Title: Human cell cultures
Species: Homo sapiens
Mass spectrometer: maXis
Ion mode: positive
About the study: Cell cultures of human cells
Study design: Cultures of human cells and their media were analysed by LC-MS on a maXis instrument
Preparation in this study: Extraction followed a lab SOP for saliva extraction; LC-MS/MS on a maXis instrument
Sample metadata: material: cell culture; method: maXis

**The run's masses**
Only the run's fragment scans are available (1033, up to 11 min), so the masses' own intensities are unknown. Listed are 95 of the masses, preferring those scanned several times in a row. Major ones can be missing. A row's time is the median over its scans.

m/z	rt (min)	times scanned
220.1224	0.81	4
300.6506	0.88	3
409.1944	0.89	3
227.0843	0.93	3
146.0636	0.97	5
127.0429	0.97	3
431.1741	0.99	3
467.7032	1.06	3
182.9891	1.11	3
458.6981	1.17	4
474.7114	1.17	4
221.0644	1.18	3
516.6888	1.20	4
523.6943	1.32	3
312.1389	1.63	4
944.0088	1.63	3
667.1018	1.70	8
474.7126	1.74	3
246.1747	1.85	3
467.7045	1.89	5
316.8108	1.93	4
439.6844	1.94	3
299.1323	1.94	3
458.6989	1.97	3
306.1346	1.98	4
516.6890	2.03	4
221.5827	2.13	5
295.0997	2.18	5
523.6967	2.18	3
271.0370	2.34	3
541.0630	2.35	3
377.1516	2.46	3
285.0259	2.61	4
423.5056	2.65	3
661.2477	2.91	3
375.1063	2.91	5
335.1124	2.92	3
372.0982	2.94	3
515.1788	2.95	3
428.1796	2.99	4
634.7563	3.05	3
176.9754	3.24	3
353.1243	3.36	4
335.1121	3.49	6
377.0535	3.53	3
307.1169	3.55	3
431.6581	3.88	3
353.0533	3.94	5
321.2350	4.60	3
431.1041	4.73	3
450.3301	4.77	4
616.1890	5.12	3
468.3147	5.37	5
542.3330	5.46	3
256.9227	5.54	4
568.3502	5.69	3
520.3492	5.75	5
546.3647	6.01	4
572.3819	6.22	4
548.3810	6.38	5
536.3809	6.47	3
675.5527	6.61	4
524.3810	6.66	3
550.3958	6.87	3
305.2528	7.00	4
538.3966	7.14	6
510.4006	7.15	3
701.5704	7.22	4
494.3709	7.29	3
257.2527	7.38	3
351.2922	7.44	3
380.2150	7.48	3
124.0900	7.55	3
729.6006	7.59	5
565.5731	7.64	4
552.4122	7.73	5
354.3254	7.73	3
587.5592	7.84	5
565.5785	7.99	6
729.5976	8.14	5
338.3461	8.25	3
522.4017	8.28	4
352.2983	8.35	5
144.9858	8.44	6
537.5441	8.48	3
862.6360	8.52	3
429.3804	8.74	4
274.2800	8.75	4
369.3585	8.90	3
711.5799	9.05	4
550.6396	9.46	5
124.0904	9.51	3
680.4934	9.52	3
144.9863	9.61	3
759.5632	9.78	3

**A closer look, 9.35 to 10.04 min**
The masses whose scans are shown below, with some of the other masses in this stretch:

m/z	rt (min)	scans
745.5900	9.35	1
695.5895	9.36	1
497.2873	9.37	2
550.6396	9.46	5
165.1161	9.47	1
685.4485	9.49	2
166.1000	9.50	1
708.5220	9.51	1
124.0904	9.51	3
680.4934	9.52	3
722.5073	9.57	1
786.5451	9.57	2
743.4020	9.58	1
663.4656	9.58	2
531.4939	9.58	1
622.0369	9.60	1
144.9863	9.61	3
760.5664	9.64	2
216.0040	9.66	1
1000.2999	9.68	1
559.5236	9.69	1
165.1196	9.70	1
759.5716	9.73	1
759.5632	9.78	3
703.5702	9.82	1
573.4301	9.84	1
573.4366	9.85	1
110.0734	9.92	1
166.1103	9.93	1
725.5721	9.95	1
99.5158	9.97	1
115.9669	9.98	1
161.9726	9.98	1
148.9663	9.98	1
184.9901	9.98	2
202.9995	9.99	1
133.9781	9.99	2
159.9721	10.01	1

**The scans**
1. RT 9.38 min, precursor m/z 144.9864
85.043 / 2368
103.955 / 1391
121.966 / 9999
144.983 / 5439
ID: Likely inorganic or metal-containing ion.

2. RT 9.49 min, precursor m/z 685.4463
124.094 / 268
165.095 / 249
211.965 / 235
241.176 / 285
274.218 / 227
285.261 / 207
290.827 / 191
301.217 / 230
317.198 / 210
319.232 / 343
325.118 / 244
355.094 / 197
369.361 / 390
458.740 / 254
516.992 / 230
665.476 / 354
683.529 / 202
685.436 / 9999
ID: Tentative composition C42H63NaO4P+. This ion alone may not settle the call.

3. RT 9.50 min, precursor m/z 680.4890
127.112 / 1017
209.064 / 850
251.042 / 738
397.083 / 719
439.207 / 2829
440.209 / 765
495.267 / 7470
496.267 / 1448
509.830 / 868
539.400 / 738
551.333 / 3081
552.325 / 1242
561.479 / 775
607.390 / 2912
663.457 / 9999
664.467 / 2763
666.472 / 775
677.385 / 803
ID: Likely Tris(2,4-di-tert-butylphenyl)phosphate, CC(C)(C)c1ccc(OP(=O)(Oc2ccc(C(C)(C)C)cc2C(C)(C)C)Oc2ccc(C(C)(C)C)cc2C(C)(C)C)c(C(C)(C)C)c1 (C42H63O4P, [M+NH4]+). Class: Organic phosphoric acids and derivatives. A better scan would help confirm this.
Chance of each structure for C42H63O4P [M+NH4]+: Tris(2,4-di-tert-butylphenyl)phosphate, CC(C)(C)c1ccc(OP(=O)(Oc2ccc(C(C)(C)C)cc2C(C)(C)C)Oc2ccc(C(C)(C)C)cc2C(C)(C)C)c(C(C)(C)C)c1 0.74 | other 0.26
Annotated peaks: 127.112 C8H15O+ | 439.207 C26H32O4P+ | 495.267 C30H40O4P+ | 551.333 C34H48O4P+ | 552.325 C33H47NO4P+ | 607.390 C38H56O4P+ | 663.457 C42H64O4P+

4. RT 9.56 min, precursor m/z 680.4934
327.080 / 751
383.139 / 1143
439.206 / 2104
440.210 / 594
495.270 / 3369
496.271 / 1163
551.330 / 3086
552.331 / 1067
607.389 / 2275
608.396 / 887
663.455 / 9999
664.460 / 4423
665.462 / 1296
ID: Likely Tris(2,4-di-tert-butylphenyl)phosphate, CC(C)(C)c1ccc(OP(=O)(Oc2ccc(C(C)(C)C)cc2C(C)(C)C)Oc2ccc(C(C)(C)C)cc2C(C)(C)C)c(C(C)(C)C)c1 (C42H63O4P, [M+NH4]+). Class: Organic phosphoric acids and derivatives.
Chance of each structure for C42H63O4P [M+NH4]+: Tris(2,4-di-tert-butylphenyl)phosphate, CC(C)(C)c1ccc(OP(=O)(Oc2ccc(C(C)(C)C)cc2C(C)(C)C)Oc2ccc(C(C)(C)C)cc2C(C)(C)C)c(C(C)(C)C)c1 0.79 | other 0.21
Annotated peaks: 383.139 C22H24O4P+ | 439.206 C26H32O4P+ | 495.270 C30H40O4P+ | 551.330 C34H48O4P+ | 607.389 C38H56O4P+ | 663.455 C42H64O4P+

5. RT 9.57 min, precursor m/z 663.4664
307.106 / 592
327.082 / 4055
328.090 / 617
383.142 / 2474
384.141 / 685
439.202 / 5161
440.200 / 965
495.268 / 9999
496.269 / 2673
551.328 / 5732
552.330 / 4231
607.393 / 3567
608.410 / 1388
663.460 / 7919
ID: Elutes with scan 3, and the two masses fit one molecule, C42H63O4P, as [M+NH4]+ there and [M+H]+ here. Likely Tris(2,4-di-tert-butylphenyl)phosphate, CC(C)(C)c1ccc(OP(=O)(Oc2ccc(C(C)(C)C)cc2C(C)(C)C)Oc2ccc(C(C)(C)C)cc2C(C)(C)C)c(C(C)(C)C)c1 (C42H63O4P, [M+H]+). Class: Organic phosphoric acids and derivatives.
Chance of each structure for C42H63O4P [M+H]+: Tris(2,4-di-tert-butylphenyl)phosphate, CC(C)(C)c1ccc(OP(=O)(Oc2ccc(C(C)(C)C)cc2C(C)(C)C)Oc2ccc(C(C)(C)C)cc2C(C)(C)C)c(C(C)(C)C)c1 0.81 | other 0.19
Annotated peaks: 383.142 C22H24O4P+ | 439.202 C26H32O4P+ | 495.268 C30H40O4P+ | 551.328 C34H48O4P+ | 607.393 C38H56O4P+ | 663.460 C42H64O4P+ precursor

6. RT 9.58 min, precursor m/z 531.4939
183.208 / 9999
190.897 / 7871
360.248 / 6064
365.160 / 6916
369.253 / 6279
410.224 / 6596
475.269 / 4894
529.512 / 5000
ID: Tentative composition C32H64N2NaO2+. This ion alone may not settle the call.

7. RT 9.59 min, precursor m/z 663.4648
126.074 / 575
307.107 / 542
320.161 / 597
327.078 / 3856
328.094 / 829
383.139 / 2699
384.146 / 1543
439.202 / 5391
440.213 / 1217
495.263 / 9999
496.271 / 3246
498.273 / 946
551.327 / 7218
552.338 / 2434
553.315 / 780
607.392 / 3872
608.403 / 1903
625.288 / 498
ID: Comes out with scan 3, and the two masses fit one molecule, C42H63O4P, as [M+NH4]+ there and [M+H]+ here. Likely Tris(2,4-di-tert-butylphenyl)phosphate, CC(C)(C)c1ccc(OP(=O)(Oc2ccc(C(C)(C)C)cc2C(C)(C)C)Oc2ccc(C(C)(C)C)cc2C(C)(C)C)c(C(C)(C)C)c1 (C42H63O4P, [M+H]+). Class: Organic phosphoric acids and derivatives.
Chance of each structure for C42H63O4P [M+H]+: Tris(2,4-di-tert-butylphenyl)phosphate, CC(C)(C)c1ccc(OP(=O)(Oc2ccc(C(C)(C)C)cc2C(C)(C)C)Oc2ccc(C(C)(C)C)cc2C(C)(C)C)c(C(C)(C)C)c1 0.81 | other 0.19
Annotated peaks: 383.139 C22H24O4P+ | 439.202 C26H32O4P+ | 495.263 C30H40O4P+ | 551.327 C34H48O4P+ | 607.392 C38H56O4P+

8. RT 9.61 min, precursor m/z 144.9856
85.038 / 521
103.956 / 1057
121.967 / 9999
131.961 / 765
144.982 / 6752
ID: Tentative composition C5H2N2NaS+. Some main peaks are unassigned, so the spectrum may be mixed.

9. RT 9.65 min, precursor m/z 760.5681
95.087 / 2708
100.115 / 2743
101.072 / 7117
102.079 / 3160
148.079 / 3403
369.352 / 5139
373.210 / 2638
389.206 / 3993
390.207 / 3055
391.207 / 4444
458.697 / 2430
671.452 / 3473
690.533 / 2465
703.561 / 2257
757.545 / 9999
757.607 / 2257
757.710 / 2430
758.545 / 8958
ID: Small ions: 101.072 C4H9N2O+, 95.087 C7H11+. No confident formula. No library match.

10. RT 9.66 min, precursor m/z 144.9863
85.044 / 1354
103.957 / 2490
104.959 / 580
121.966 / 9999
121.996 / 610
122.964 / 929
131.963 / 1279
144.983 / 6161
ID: Likely inorganic or metal-containing ion. A better scan would help confirm this.

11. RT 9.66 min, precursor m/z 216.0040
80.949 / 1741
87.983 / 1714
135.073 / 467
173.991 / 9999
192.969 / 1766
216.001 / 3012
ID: Likely inorganic or metal-containing ion. A better scan would help confirm this.

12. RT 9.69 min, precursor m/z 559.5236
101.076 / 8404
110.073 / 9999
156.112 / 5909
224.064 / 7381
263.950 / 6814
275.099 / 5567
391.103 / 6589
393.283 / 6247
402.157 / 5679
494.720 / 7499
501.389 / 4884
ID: Tentative composition C34H68N2NaO2+. This ion alone may not settle the call.

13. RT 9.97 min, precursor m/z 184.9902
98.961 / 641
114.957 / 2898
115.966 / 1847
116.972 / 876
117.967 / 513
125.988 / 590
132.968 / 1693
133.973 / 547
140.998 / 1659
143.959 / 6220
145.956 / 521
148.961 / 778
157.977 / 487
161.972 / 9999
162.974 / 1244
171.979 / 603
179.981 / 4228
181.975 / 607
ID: Likely inorganic or metal-containing ion.

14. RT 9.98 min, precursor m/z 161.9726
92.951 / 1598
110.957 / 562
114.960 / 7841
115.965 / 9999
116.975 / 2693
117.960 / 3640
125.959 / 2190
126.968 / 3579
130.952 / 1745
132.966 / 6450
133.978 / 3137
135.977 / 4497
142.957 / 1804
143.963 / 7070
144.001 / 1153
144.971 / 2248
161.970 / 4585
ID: Likely inorganic or metal-containing ion. A better scan would help confirm this.

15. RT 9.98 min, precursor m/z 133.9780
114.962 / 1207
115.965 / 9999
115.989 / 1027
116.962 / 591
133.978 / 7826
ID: Likely inorganic or metal-containing ion. A better scan would help confirm this.

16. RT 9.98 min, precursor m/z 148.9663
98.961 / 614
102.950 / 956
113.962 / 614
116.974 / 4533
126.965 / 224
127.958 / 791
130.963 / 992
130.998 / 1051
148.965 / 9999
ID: Likely inorganic or metal-containing ion.

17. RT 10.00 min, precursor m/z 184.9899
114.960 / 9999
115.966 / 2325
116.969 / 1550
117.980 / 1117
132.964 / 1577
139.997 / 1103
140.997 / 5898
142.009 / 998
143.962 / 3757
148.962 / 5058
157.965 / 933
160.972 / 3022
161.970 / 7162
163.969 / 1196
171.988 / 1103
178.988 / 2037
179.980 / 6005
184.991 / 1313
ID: Likely inorganic or metal-containing ion.

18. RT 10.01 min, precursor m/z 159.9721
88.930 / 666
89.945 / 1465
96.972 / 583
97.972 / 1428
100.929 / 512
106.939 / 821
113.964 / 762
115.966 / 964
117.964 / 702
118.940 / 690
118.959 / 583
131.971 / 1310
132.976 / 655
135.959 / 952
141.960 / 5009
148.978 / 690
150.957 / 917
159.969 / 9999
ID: Likely inorganic or metal-containing ion. A better scan would help confirm this.

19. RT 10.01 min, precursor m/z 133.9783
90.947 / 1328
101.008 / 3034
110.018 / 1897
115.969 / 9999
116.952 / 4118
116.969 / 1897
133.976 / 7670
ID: Likely inorganic or metal-containing ion. A better scan would help confirm this.

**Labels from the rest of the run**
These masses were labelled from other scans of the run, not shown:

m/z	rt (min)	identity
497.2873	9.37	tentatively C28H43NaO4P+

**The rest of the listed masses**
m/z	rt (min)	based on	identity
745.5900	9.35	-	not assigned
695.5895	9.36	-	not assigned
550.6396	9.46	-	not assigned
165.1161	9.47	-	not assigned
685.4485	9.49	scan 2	tentatively C42H63NaO4P+
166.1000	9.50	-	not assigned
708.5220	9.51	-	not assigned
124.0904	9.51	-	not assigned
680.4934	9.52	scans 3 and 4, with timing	probably [M+NH4]+ of the molecule that gives 663.4656 (likely Tris(2,4-di-tert-butylphenyl)phosphate), usually a lab contaminant
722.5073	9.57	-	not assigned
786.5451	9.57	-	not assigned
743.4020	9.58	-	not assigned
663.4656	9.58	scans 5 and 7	likely Tris(2,4-di-tert-butylphenyl)phosphate, C42H63O4P [M+H]+, usually a lab contaminant
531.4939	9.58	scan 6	tentatively C32H64N2NaO2+
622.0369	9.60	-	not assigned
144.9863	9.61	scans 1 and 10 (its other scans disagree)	probably an inorganic or metal-containing ion
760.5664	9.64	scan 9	not assigned
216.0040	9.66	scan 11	probably an inorganic or metal-containing ion
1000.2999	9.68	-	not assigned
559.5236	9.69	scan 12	tentatively C34H68N2NaO2+
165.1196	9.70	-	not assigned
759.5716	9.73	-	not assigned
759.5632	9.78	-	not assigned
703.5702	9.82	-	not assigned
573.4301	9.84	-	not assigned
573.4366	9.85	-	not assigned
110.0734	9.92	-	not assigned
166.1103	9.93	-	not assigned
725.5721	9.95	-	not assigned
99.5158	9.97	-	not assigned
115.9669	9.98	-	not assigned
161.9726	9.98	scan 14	probably an inorganic or metal-containing ion
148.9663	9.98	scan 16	probably an inorganic or metal-containing ion
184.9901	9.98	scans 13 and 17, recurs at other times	probably an inorganic or metal-containing ion (perhaps background, or a peak's tail)
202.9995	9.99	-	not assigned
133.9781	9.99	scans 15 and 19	probably an inorganic or metal-containing ion
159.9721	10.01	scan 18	probably an inorganic or metal-containing ion

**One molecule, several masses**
- At 9.58 min, 2 masses probably come from one molecule, likely Tris(2,4-di-tert-butylphenyl)phosphate (C42H63O4P), usually a lab contaminant: 663.4656 [M+H]+ and 680.4934 [M+NH4]+.